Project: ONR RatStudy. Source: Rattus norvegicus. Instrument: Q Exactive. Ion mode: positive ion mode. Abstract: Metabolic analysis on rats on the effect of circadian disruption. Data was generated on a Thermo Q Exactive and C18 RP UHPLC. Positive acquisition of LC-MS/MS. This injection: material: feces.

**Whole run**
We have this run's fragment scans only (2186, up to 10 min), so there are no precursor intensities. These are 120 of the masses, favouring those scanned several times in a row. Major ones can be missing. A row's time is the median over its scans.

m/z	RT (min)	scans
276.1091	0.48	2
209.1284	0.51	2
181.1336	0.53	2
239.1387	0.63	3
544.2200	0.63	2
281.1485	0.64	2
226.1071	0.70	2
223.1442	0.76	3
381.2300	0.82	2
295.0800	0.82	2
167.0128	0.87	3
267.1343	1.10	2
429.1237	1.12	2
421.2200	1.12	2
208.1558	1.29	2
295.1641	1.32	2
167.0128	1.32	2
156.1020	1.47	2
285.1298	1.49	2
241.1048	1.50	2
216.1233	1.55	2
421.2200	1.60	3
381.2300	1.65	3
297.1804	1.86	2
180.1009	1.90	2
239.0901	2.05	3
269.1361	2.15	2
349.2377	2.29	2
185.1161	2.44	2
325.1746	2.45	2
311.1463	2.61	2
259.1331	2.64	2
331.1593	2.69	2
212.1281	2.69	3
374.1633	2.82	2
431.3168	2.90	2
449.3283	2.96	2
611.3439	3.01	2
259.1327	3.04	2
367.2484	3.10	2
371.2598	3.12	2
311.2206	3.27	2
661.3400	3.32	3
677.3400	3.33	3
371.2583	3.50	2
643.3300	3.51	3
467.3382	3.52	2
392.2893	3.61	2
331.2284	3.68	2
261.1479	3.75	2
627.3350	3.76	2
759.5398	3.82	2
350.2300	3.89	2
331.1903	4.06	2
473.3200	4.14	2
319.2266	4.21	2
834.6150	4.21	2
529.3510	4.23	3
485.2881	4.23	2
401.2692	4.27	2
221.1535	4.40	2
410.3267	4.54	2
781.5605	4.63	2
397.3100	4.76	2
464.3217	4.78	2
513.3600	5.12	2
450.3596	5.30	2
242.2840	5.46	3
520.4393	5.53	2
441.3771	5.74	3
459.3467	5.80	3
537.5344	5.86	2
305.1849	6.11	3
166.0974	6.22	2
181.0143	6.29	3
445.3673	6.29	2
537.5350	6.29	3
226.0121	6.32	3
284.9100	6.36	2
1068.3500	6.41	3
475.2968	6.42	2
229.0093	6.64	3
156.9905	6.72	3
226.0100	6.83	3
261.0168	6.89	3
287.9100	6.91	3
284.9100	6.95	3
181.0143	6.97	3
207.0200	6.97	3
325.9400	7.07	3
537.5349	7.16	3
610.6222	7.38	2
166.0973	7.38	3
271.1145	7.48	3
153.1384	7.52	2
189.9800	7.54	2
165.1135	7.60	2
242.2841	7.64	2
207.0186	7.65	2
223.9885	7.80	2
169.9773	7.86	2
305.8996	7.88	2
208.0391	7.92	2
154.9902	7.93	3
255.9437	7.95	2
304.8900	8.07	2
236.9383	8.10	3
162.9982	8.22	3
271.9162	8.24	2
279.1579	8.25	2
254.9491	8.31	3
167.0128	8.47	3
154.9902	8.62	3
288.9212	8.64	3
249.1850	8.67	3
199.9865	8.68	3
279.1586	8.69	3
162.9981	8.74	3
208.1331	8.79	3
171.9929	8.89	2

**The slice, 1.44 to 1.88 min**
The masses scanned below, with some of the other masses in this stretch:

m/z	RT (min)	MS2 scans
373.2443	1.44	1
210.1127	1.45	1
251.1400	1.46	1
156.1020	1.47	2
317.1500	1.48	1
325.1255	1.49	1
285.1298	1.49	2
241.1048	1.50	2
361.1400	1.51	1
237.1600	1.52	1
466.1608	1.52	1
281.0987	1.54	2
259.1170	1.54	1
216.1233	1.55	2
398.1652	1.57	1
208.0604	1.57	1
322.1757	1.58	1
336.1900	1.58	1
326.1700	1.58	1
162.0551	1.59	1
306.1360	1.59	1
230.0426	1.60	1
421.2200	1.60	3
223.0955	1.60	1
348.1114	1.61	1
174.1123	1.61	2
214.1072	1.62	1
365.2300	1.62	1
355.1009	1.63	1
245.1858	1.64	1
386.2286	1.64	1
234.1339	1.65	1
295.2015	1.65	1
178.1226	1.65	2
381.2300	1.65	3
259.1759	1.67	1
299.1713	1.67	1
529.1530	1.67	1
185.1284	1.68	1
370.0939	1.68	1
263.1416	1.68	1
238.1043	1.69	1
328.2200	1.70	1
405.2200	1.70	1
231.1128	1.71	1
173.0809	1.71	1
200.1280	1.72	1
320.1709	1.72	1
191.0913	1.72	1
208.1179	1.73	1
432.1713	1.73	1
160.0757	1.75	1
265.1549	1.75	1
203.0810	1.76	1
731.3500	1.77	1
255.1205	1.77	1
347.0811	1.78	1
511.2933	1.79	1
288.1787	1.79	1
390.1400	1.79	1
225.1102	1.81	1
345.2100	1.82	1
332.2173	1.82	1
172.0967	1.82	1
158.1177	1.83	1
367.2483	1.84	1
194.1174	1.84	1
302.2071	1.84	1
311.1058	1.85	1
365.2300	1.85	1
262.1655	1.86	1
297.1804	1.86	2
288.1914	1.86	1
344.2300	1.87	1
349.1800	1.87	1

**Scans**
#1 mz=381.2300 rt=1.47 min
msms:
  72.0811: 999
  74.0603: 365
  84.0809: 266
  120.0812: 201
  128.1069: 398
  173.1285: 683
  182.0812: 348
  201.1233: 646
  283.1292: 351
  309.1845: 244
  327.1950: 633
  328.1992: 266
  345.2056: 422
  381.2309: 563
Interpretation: Small ions: 120.0812 C8H10N+, 84.0809 C5H10N+, 74.0603 C3H8NO+, 72.0811 C4H10N+. Often a marker: 120.0812 (phenylalanine immonium), 84.0809 (lysine or pipecolate immonium); isomers are possible.

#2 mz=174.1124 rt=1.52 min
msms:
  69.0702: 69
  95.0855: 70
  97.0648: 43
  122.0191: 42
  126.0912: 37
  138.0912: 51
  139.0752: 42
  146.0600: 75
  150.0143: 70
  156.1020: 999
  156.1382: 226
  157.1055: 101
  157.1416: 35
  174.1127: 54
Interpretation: Ion C8H16NO3+, likely [M+H]+ of C8H15NO3; structure open.
Peaks: 69.0702 = C5H9+; 95.0855 = C7H11+ loss of CH5NO3; 97.0648 = C6H9O+ loss of C2H7NO2; 138.0912 = C8H12NO+ loss of 2 H2O; 139.0752 = C8H11O2+ loss of H2O + NH3; 156.1020 = C8H14NO2+ loss of H2O; 174.1127 = precursor

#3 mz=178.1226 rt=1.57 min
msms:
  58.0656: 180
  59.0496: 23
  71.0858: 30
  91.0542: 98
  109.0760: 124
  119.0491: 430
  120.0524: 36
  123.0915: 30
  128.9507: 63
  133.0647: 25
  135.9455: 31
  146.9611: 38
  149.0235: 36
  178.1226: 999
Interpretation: Ion C11H16NO+, likely [M]+ of C11H16NO; structure open.
Structure candidates for C11H16NO [M]+, most likely first: 0.17 (2-formylphenyl)methyl-trimethylazanium, C[N+](C)(C)Cc1ccccc1C=O; 0.14 trimethyl(phenacyl)azanium, C[N+](C)(C)CC(=O)c1ccccc1; 0.12 (3-formylphenyl)methyl-trimethylazanium, C[N+](C)(C)Cc1cccc(C=O)c1; 0.10 (4-formylphenyl)methyl-trimethylazanium, C[N+](C)(C)Cc1ccc(C=O)cc1; 0.47 none of these
Peaks: 58.0656 = C3H8N+; 59.0496 = C3H7O+; 71.0858 = C5H11+; 91.0542 = C7H7+ loss of C4H9NO; 119.0491 = C8H7O+ loss of C3H9N; 133.0647 = C9H9O+ loss of C2H7N; 178.1226 = precursor

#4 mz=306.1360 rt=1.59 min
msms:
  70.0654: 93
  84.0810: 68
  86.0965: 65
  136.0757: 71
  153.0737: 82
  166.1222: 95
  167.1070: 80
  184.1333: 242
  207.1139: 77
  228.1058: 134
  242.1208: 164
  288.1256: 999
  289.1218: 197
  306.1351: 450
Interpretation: Best ion formula, uncertain: C16H20NO5+. This scan alone may not settle the call.

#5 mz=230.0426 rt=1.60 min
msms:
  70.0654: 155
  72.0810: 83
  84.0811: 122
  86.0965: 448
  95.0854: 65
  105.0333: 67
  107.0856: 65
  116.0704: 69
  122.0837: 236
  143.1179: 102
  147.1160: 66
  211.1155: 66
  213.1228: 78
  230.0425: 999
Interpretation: Composition C10H9NNaO4+; not identified further. This ion alone may not settle the call.

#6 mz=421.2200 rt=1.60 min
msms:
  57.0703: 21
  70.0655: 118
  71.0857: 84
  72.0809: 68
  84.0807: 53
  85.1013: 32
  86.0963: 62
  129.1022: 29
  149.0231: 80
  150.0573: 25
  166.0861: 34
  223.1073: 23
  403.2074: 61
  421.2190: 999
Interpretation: Precursor loses H2O to 403.2074. Small ions: 86.0963 C5H12N+, 85.1013 C6H13+, 84.0807 C5H10N+, 72.0809 C4H10N+, 71.0857 C5H11+, 70.0655 C4H8N+, 57.0703 C4H9+. Often a marker: 86.0963 (leucine or isoleucine immonium), 84.0807 (lysine or pipecolate immonium), 70.0655 (proline immonium); isomers are possible.

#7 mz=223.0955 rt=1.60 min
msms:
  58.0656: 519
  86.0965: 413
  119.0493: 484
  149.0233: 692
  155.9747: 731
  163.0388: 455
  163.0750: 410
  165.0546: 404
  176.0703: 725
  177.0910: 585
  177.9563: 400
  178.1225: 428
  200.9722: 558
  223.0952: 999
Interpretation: Precursor loses CH2O2 to 177.0910, C2H4O2 to 163.0750. Small ions: 86.0965 C5H12N+, 58.0656 C3H8N+. Often a marker: 86.0965 (leucine or isoleucine immonium); isomers are possible.

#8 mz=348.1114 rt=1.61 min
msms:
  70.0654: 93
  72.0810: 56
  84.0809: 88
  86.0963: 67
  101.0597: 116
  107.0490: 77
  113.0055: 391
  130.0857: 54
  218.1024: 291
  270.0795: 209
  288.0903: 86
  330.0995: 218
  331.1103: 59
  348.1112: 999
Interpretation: Candidate ion formulas, none certain: C14H22NO7S+, score 0.59. If right, neutral C14H21NO7S, [M+H]+. If C14H22NO7S+: fragments: 330.0995 C14H20NO6S+, 288.0903 C12H18NO5S+, 270.0795 C12H16NO4S+, 218.1024 C9H16NO5+, 130.0857 C6H12NO2+, 113.0055 C5H5OS+, 107.0490 C7H7O+, 101.0597 C5H9O2+, 86.0963 C5H12N+, 84.0809 C5H10N+, 72.0810 C4H10N+, 70.0654 C4H8N+. Precursor loses H2O to 330.0995, C2H4O2 to 288.0903.

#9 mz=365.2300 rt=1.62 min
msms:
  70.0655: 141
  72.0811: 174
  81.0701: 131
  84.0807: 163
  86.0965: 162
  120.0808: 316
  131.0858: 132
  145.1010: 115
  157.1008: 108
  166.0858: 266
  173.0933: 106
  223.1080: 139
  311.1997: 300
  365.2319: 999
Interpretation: Precursor loses 3 H2O to 311.1997. Small ions: 157.1008 C12H13+, 145.1010 C11H13+, 131.0858 C10H11+, 120.0808 C8H10N+, 86.0965 C5H12N+, 84.0807 C5H10N+, 81.0701 C6H9+, 72.0811 C4H10N+, 70.0655 C4H8N+. Often a marker: 120.0808 (phenylalanine immonium), 86.0965 (leucine or isoleucine immonium), 84.0807 (lysine or pipecolate immonium); isomers are possible.

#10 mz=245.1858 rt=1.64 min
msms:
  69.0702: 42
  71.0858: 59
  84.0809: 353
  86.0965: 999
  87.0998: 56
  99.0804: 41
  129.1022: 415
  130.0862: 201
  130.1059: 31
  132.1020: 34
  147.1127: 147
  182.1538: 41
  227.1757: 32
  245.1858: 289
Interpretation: [M+H]+ of C12H24N2O3; a weak lead is Leucylleucine, CC(C)CC(N)C(=O)NC(CC(C)C)C(=O)O or something close to it. Class: Carboxylic acids and derivatives.
Structure candidates for C12H24N2O3 [M+H]+, most likely first: 0.12 Leucylleucine, CC(C)CC(N)C(=O)NC(CC(C)C)C(=O)O; 0.06 Isoleucylisoleucine, CCC(C)C(N)C(=O)NC(C(=O)O)C(C)CC; 0.06 H-Leu-Ile-OH, CCC(C)C(NC(=O)C(N)CC(C)C)C(=O)O; 0.03 H-Ile-Leu-OH, CCC(C)C(N)C(=O)NC(CC(C)C)C(=O)O; 0.73 none of these
Peaks: 69.0702 = C5H9+; 71.0858 = C5H11+; 84.0809 = C5H10N+; 86.0965 = C5H12N+; 99.0804 = C6H11O+; 129.1022 = C6H13N2O+; 130.0862 = C6H12NO2+; 147.1127 = C6H15N2O2+ loss of C6H10O; 182.1538 = C11H20NO+ loss of CH5NO2; 245.1858 = precursor

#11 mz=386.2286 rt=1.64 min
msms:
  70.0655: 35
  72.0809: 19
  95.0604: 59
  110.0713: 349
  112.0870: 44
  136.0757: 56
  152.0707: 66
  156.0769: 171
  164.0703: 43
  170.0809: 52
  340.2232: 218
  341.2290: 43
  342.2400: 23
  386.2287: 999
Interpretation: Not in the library, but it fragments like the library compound (CCCCCC(C)NC(Cc1cnc[nH]1)C(=O)O) offset by +132.0423 = +C5H8O4. 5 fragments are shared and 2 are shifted. So [M+H]+ of C18H31N3O6. The scaffold is a hypothesis.
Peaks: 95.0604 = C5H7N2+; 110.0713 = C5H8N3+; 112.0870 = C5H10N3+; 156.0769 = C6H10N3O2+; 340.2232 = C17H30N3O4+ loss of CH2O2; 342.2400 = C17H32N3O4+ loss of CO2; 386.2287 = precursor

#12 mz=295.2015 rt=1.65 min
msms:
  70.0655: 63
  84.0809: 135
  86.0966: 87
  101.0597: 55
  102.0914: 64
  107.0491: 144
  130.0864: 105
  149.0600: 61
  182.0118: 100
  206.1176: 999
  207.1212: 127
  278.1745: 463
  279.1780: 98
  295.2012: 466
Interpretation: Composition C16H27N2O3+; not identified further.
Peaks: 70.0655 = C4H8N+; 84.0809 = C5H10N+; 86.0966 = C5H12N+; 101.0597 = C5H9O2+; 102.0914 = C5H12NO+; 107.0491 = C7H7O+; 130.0864 = C6H12NO2+; 149.0600 = C9H9O2+; 206.1176 = C12H16NO2+ loss of C4H11NO; 278.1745 = C16H24NO3+ loss of NH3; 295.2012 = precursor

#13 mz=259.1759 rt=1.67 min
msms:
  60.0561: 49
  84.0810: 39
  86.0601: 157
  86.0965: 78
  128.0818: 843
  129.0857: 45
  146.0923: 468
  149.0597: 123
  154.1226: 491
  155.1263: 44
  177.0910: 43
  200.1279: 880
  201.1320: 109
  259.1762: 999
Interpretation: Ion C11H23N4O3+, likely [M+H]+ of C11H22N4O3; structure open.
Peaks: 84.0810 = C5H10N+; 86.0601 = C4H8NO+; 86.0965 = C5H12N+; 128.0818 = C5H10N3O+; 146.0923 = C5H12N3O2+; 154.1226 = C9H16NO+; 200.1279 = C10H18NO3+ loss of CH5N3; 259.1762 = precursor

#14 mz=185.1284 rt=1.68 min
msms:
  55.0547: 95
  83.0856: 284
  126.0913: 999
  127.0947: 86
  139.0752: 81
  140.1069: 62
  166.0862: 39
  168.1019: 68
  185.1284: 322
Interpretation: Composition C9H17N2O2+; not identified further.
Peaks: 55.0547 = C4H7+; 83.0856 = C6H11+; 126.0913 = C7H12NO+ loss of C2H5NO; 139.0752 = C8H11O2+ loss of CH6N2; 140.1069 = C8H14NO+ loss of CH3NO; 168.1019 = C9H14NO2+ loss of NH3; 185.1284 = precursor

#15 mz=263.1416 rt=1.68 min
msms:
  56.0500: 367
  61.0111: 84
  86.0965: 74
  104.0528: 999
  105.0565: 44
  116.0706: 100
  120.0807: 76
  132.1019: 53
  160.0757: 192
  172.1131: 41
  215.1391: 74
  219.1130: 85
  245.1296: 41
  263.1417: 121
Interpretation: Ion C11H23N2O3S+, likely [M+H]+ of C11H22N2O3S; structure open. Class: Carboxylic acids and derivatives.
Peaks: 56.0500 = C3H6N+; 61.0111 = C2H5S+; 86.0965 = C5H12N+; 104.0528 = C4H10NS+; 116.0706 = C5H10NO2+; 120.0807 = C8H10N+; 132.1019 = C6H14NO2+; 215.1391 = C10H19N2O3+ loss of CH4S; 263.1417 = precursor

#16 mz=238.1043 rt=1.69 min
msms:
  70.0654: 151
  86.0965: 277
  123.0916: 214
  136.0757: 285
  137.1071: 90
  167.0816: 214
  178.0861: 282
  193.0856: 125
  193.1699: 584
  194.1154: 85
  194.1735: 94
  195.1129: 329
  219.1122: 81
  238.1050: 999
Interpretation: Best ion formula, uncertain: C10H17NNaO4+. This ion alone may not settle the call.

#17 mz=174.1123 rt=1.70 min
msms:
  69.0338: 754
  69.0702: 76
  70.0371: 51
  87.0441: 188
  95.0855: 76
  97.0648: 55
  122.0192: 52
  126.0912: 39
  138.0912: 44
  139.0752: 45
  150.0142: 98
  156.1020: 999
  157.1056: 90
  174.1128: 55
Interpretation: Composition C8H16NO3+; not identified further.
Peaks: 69.0338 = C4H5O+; 69.0702 = C5H9+; 87.0441 = C4H7O2+ loss of C4H9NO; 95.0855 = C7H11+ loss of CH5NO3; 97.0648 = C6H9O+ loss of C2H7NO2; 138.0912 = C8H12NO+ loss of 2 H2O; 139.0752 = C8H11O2+ loss of H2O + NH3; 156.1020 = C8H14NO2+ loss of H2O; 174.1128 = precursor

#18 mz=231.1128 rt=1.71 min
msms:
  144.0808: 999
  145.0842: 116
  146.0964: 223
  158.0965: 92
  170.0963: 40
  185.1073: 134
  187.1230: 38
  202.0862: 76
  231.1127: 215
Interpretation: Ion C13H15N2O2+, likely [M+H]+ of C13H14N2O2; structure open.
Peaks: 144.0808 = C10H10N+ loss of C3H5NO2; 146.0964 = C10H12N+ loss of C3H3NO2; 158.0965 = C11H12N+ loss of C2H3NO2; 170.0963 = C12H12N+ loss of CH3NO2; 185.1073 = C12H13N2+ loss of CH2O2; 202.0862 = C12H12NO2+ loss of CH3N; 231.1127 = precursor

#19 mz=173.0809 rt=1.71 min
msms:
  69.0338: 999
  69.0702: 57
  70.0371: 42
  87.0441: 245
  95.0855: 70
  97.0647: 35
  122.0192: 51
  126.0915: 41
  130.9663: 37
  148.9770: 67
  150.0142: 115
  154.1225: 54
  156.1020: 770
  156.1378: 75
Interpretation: Best ion formula, uncertain: C8H13O4+.
Peaks: 69.0338 = C4H5O+; 69.0702 = C5H9+; 87.0441 = C4H7O2+ loss of C4H6O2; 95.0855 = C7H11+ loss of CH2O4

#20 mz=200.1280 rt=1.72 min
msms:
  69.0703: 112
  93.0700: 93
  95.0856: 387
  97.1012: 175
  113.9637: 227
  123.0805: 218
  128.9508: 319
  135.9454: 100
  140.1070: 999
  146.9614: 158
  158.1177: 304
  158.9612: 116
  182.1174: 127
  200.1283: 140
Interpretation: Ion C10H18NO3+, likely [M+H]+ of C10H17NO3; structure open.
Peaks: 69.0703 = C5H9+; 93.0700 = C7H9+; 95.0856 = C7H11+; 97.1012 = C7H13+; 123.0805 = C8H11O+ loss of C2H7NO2; 140.1070 = C8H14NO+ loss of C2H4O2; 158.1177 = C8H16NO2+ loss of C2H2O; 182.1174 = C10H16NO2+ loss of H2O; 200.1283 = precursor

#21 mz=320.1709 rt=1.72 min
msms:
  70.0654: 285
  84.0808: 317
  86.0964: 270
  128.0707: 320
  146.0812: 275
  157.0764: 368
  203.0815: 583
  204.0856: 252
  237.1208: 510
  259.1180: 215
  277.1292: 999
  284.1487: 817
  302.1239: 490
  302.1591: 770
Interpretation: Ion C14H26NO7+, likely [M+H]+ of C14H25NO7; structure open.
Peaks: 70.0654 = C4H8N+; 84.0808 = C5H10N+; 86.0964 = C5H12N+; 128.0707 = C6H10NO2+; 146.0812 = C6H12NO3+; 259.1180 = C12H19O6+ loss of C2H7NO; 277.1292 = C12H21O7+ loss of C2H5N; 284.1487 = C14H22NO5+ loss of 2 H2O; 302.1591 = C14H24NO6+ loss of H2O

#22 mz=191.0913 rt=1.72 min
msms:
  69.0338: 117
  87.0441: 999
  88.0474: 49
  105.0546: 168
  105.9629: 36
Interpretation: Ion C8H15O5+, likely [M+H]+ of C8H14O5; structure open.
Structure candidates for C8H14O5 [M+H]+, most likely first: 0.26 CC(O)CC(=O)OC(C)CC(=O)O; 0.74 none of these
Peaks: 69.0338 = C4H5O+; 87.0441 = C4H7O2+; 105.0546 = C4H9O3+ loss of C4H6O2

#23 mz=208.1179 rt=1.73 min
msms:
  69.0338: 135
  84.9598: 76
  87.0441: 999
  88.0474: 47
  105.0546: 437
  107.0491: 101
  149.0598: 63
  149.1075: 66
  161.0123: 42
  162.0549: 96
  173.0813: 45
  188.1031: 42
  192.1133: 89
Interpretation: Elutes with scan 22, and the two masses fit one molecule, C8H14O5, as [M+H]+ there and [M+NH4]+ here. So this ion is probably C8H18NO5+.
Structure candidates for C8H14O5 [M+NH4]+, most likely first: 0.18 CC(O)CC(=O)OC(C)CC(=O)O; 0.03 4-hydroxybutanoyl 3-hydroxybutanoate, CC(O)CC(=O)OC(=O)CCCO; 0.79 none of these
Peaks: 69.0338 = C4H5O+; 87.0441 = C4H7O2+; 105.0546 = C4H9O3+; 107.0491 = C7H7O+; 173.0813 = C8H13O4+ loss of H2O + NH3

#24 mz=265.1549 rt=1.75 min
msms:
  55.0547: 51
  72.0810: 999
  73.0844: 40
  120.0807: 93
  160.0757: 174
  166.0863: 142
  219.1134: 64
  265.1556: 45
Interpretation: Putatively Valylphenylalanine (C14H20N2O3, [M+H]+): CC(C)C(N)C(=O)NC(Cc1ccccc1)C(=O)O.
Peaks: 55.0547 = C4H7+; 72.0810 = C4H10N+ valine immonium; 120.0807 = C8H10N+ phenylalanine immonium; 166.0863 = C9H12NO2+ (piece *NC(Cc1ccccc1)C(=O)O); 265.1556 = precursor

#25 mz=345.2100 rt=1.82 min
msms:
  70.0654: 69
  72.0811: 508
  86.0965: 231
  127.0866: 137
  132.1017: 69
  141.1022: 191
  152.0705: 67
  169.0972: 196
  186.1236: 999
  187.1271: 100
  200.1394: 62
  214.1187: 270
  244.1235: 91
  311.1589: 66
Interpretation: Ion C15H29N4O5+, likely [M+H]+ of C15H28N4O5; structure open.
Structure candidates for C15H28N4O5 [M+H]+, most likely first: 0.11 Asn-Val-Ile, CCC(C)C(NC(=O)C(NC(=O)C(N)CC(N)=O)C(C)C)C(=O)O; 0.05 Asn-Val-Leu, CC(C)CC(NC(=O)C(NC(=O)C(N)CC(N)=O)C(C)C)C(=O)O; 0.84 none of these
Peaks: 70.0654 = C4H8N+; 72.0811 = C4H10N+; 86.0965 = C5H12N+; 127.0866 = C6H11N2O+; 132.1017 = C6H14NO2+; 141.1022 = C7H13N2O+; 152.0705 = C8H10NO2+; 169.0972 = C8H13N2O2+; 186.1236 = C8H16N3O2+; 200.1394 = C9H18N3O2+; 214.1187 = C9H16N3O3+

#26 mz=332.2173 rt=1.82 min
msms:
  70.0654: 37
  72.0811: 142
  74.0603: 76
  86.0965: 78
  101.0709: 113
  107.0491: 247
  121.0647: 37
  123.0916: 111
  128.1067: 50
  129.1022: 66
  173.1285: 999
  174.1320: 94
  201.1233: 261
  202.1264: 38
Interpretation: Ion C15H30N3O5+, likely [M+H]+ of C15H29N3O5; structure open.
Structure candidates for C15H29N3O5 [M+H]+, most likely first: 0.20 Thr-Val-Leu, CC(C)CC(NC(=O)C(NC(=O)C(N)C(C)O)C(C)C)C(=O)O; 0.14 Thr-Val-Ile, CCC(C)C(NC(=O)C(NC(=O)C(N)C(C)O)C(C)C)C(=O)O; 0.66 none of these
Peaks: 72.0811 = C4H10N+; 74.0603 = C3H8NO+; 86.0965 = C5H12N+; 101.0709 = C4H9N2O+; 107.0491 = C7H7O+; 123.0916 = C7H11N2+; 128.1067 = C7H14NO+; 129.1022 = C6H13N2O+; 173.1285 = C8H17N2O2+; 201.1233 = C9H17N2O3+

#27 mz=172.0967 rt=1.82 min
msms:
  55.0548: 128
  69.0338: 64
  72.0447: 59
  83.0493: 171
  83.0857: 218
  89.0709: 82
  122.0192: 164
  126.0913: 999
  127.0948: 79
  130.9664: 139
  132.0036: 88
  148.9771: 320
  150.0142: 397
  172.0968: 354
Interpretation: Ion C8H14NO3+, likely [M+H]+ of C8H13NO3; structure open.
Peaks: 55.0548 = C4H7+; 69.0338 = C4H5O+; 72.0447 = C3H6NO+; 83.0493 = C5H7O+ loss of C3H7NO2; 83.0857 = C6H11+ loss of C2H3NO3; 126.0913 = C7H12NO+ loss of CH2O2; 172.0968 = precursor

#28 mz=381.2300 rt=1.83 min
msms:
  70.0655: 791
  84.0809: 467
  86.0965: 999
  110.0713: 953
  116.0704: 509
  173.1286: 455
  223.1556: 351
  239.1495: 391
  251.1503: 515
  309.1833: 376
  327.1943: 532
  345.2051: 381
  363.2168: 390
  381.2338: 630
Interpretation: Candidate ion formulas, none certain: C22H29N4O2+, score 0.15. Small ions: 116.0704 C5H10NO2+, 86.0965 C5H12N+, 84.0809 C5H10N+, 70.0655 C4H8N+. Often a marker: 86.0965 (leucine or isoleucine immonium), 84.0809 (lysine or pipecolate immonium), 70.0655 (proline immonium); isomers are possible.

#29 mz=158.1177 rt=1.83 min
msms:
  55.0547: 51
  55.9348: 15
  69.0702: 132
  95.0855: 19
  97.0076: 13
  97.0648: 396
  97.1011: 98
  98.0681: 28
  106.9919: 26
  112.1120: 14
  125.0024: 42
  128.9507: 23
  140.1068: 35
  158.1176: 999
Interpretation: Composition C8H16NO2+; not identified further.
Peaks: 55.0547 = C4H7+; 69.0702 = C5H9+ loss of C3H7NO2; 95.0855 = C7H11+ loss of CH5NO2; 97.0648 = C6H9O+ loss of C2H7NO; 97.1011 = C7H13+ loss of CH3NO2; 140.1068 = C8H14NO+ loss of H2O; 158.1176 = precursor

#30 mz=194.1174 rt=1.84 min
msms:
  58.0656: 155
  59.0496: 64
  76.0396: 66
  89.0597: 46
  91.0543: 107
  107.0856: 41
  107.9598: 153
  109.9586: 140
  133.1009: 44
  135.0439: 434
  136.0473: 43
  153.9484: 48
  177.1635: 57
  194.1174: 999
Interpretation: Ion C11H16NO2+, likely [M+H]+ of C11H15NO2; structure open.
Peaks: 58.0656 = C3H8N+; 59.0496 = C3H7O+; 76.0396 = C2H6NO2+; 91.0543 = C7H7+; 107.0856 = C8H11+ loss of C3H5NO2; 135.0439 = C8H7O2+ loss of C3H9N; 194.1174 = precursor

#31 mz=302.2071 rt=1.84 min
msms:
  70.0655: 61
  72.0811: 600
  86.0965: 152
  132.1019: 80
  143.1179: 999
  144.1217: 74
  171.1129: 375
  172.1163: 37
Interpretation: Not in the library, but it fragments like H-Leu-Ile-OH (CCC(C)C(NC(=O)C(N)CC(C)C)C(=O)O) offset by +57.0215 = +C2H3NO. 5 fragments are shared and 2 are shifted. Formula C14H27N3O4, [M+H]+. Treat the relationship as a lead only.
Peaks: 70.0655 = C4H8N+; 72.0811 = C4H10N+; 86.0965 = C5H12N+; 132.1019 = C6H14NO2+; 143.1179 = C7H15N2O+

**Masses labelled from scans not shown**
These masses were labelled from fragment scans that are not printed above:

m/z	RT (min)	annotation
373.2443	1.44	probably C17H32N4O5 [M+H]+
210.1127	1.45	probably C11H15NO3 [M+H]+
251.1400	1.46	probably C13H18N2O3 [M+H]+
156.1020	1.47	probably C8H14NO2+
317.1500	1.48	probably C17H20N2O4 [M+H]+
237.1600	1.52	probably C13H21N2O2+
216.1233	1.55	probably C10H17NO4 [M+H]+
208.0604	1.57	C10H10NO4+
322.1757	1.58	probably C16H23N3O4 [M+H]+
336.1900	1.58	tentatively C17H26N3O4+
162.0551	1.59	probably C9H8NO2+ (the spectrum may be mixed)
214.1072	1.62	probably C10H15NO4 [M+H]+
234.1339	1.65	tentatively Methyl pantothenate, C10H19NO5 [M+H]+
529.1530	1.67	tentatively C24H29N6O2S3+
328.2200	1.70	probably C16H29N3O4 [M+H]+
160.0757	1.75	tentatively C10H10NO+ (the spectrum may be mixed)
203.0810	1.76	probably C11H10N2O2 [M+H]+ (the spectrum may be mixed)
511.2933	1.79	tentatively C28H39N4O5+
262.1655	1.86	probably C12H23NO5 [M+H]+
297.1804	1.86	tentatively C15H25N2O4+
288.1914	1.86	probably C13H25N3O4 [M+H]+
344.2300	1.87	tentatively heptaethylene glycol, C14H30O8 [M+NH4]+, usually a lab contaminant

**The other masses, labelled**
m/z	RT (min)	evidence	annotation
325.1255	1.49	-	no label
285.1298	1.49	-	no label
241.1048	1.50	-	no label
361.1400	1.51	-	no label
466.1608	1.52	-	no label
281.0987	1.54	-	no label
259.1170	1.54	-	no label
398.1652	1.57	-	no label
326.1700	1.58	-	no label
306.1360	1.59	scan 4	tentatively C16H20NO5+
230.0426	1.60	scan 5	probably C10H9NNaO4+
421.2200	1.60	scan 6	no label
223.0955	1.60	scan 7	no label
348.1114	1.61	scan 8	no label
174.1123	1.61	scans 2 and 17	probably C8H15NO3 [M+H]+
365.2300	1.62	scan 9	no label
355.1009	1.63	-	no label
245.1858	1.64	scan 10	tentatively Leucylleucine or an isomer, C12H24N2O3 [M+H]+
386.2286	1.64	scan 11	probably C18H31N3O6 [M+H]+
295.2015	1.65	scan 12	C16H27N2O3+
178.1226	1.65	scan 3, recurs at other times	probably C11H16NO [M]+ (perhaps background, or a peak's tail)
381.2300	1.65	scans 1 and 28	no label
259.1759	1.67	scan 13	probably C11H22N4O3 [M+H]+
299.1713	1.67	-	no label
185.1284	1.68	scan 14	C9H17N2O2+
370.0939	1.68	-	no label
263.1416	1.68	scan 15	probably C11H22N2O3S [M+H]+
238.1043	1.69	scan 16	tentatively C10H17NNaO4+
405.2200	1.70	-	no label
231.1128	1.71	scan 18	probably C13H14N2O2 [M+H]+
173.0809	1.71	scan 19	tentatively C8H13O4+
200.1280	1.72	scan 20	probably C10H17NO3 [M+H]+
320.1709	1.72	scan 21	probably C14H25NO7 [M+H]+
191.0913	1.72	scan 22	probably C8H14O5 [M+H]+
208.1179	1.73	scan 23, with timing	probably [M+NH4]+ of the molecule that gives 191.0913 (C8H14O5)
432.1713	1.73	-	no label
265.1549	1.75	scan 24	putatively Valylphenylalanine, C14H20N2O3 [M+H]+
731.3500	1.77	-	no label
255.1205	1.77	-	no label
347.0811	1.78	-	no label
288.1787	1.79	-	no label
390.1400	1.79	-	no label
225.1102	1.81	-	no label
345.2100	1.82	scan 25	probably C15H28N4O5 [M+H]+
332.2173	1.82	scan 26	probably C15H29N3O5 [M+H]+
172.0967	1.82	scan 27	probably C8H13NO3 [M+H]+
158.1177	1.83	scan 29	C8H16NO2+
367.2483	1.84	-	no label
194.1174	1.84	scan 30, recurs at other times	probably C11H15NO2 [M+H]+ (perhaps background, or a peak's tail)
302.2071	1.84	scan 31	probably C14H27N3O4 [M+H]+
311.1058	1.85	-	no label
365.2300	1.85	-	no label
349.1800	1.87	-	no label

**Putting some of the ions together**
- At 1.72 min, 2 masses probably come from one molecule, C8H14O5: 191.0913 [M+H]+ and 208.1179 [M+NH4]+.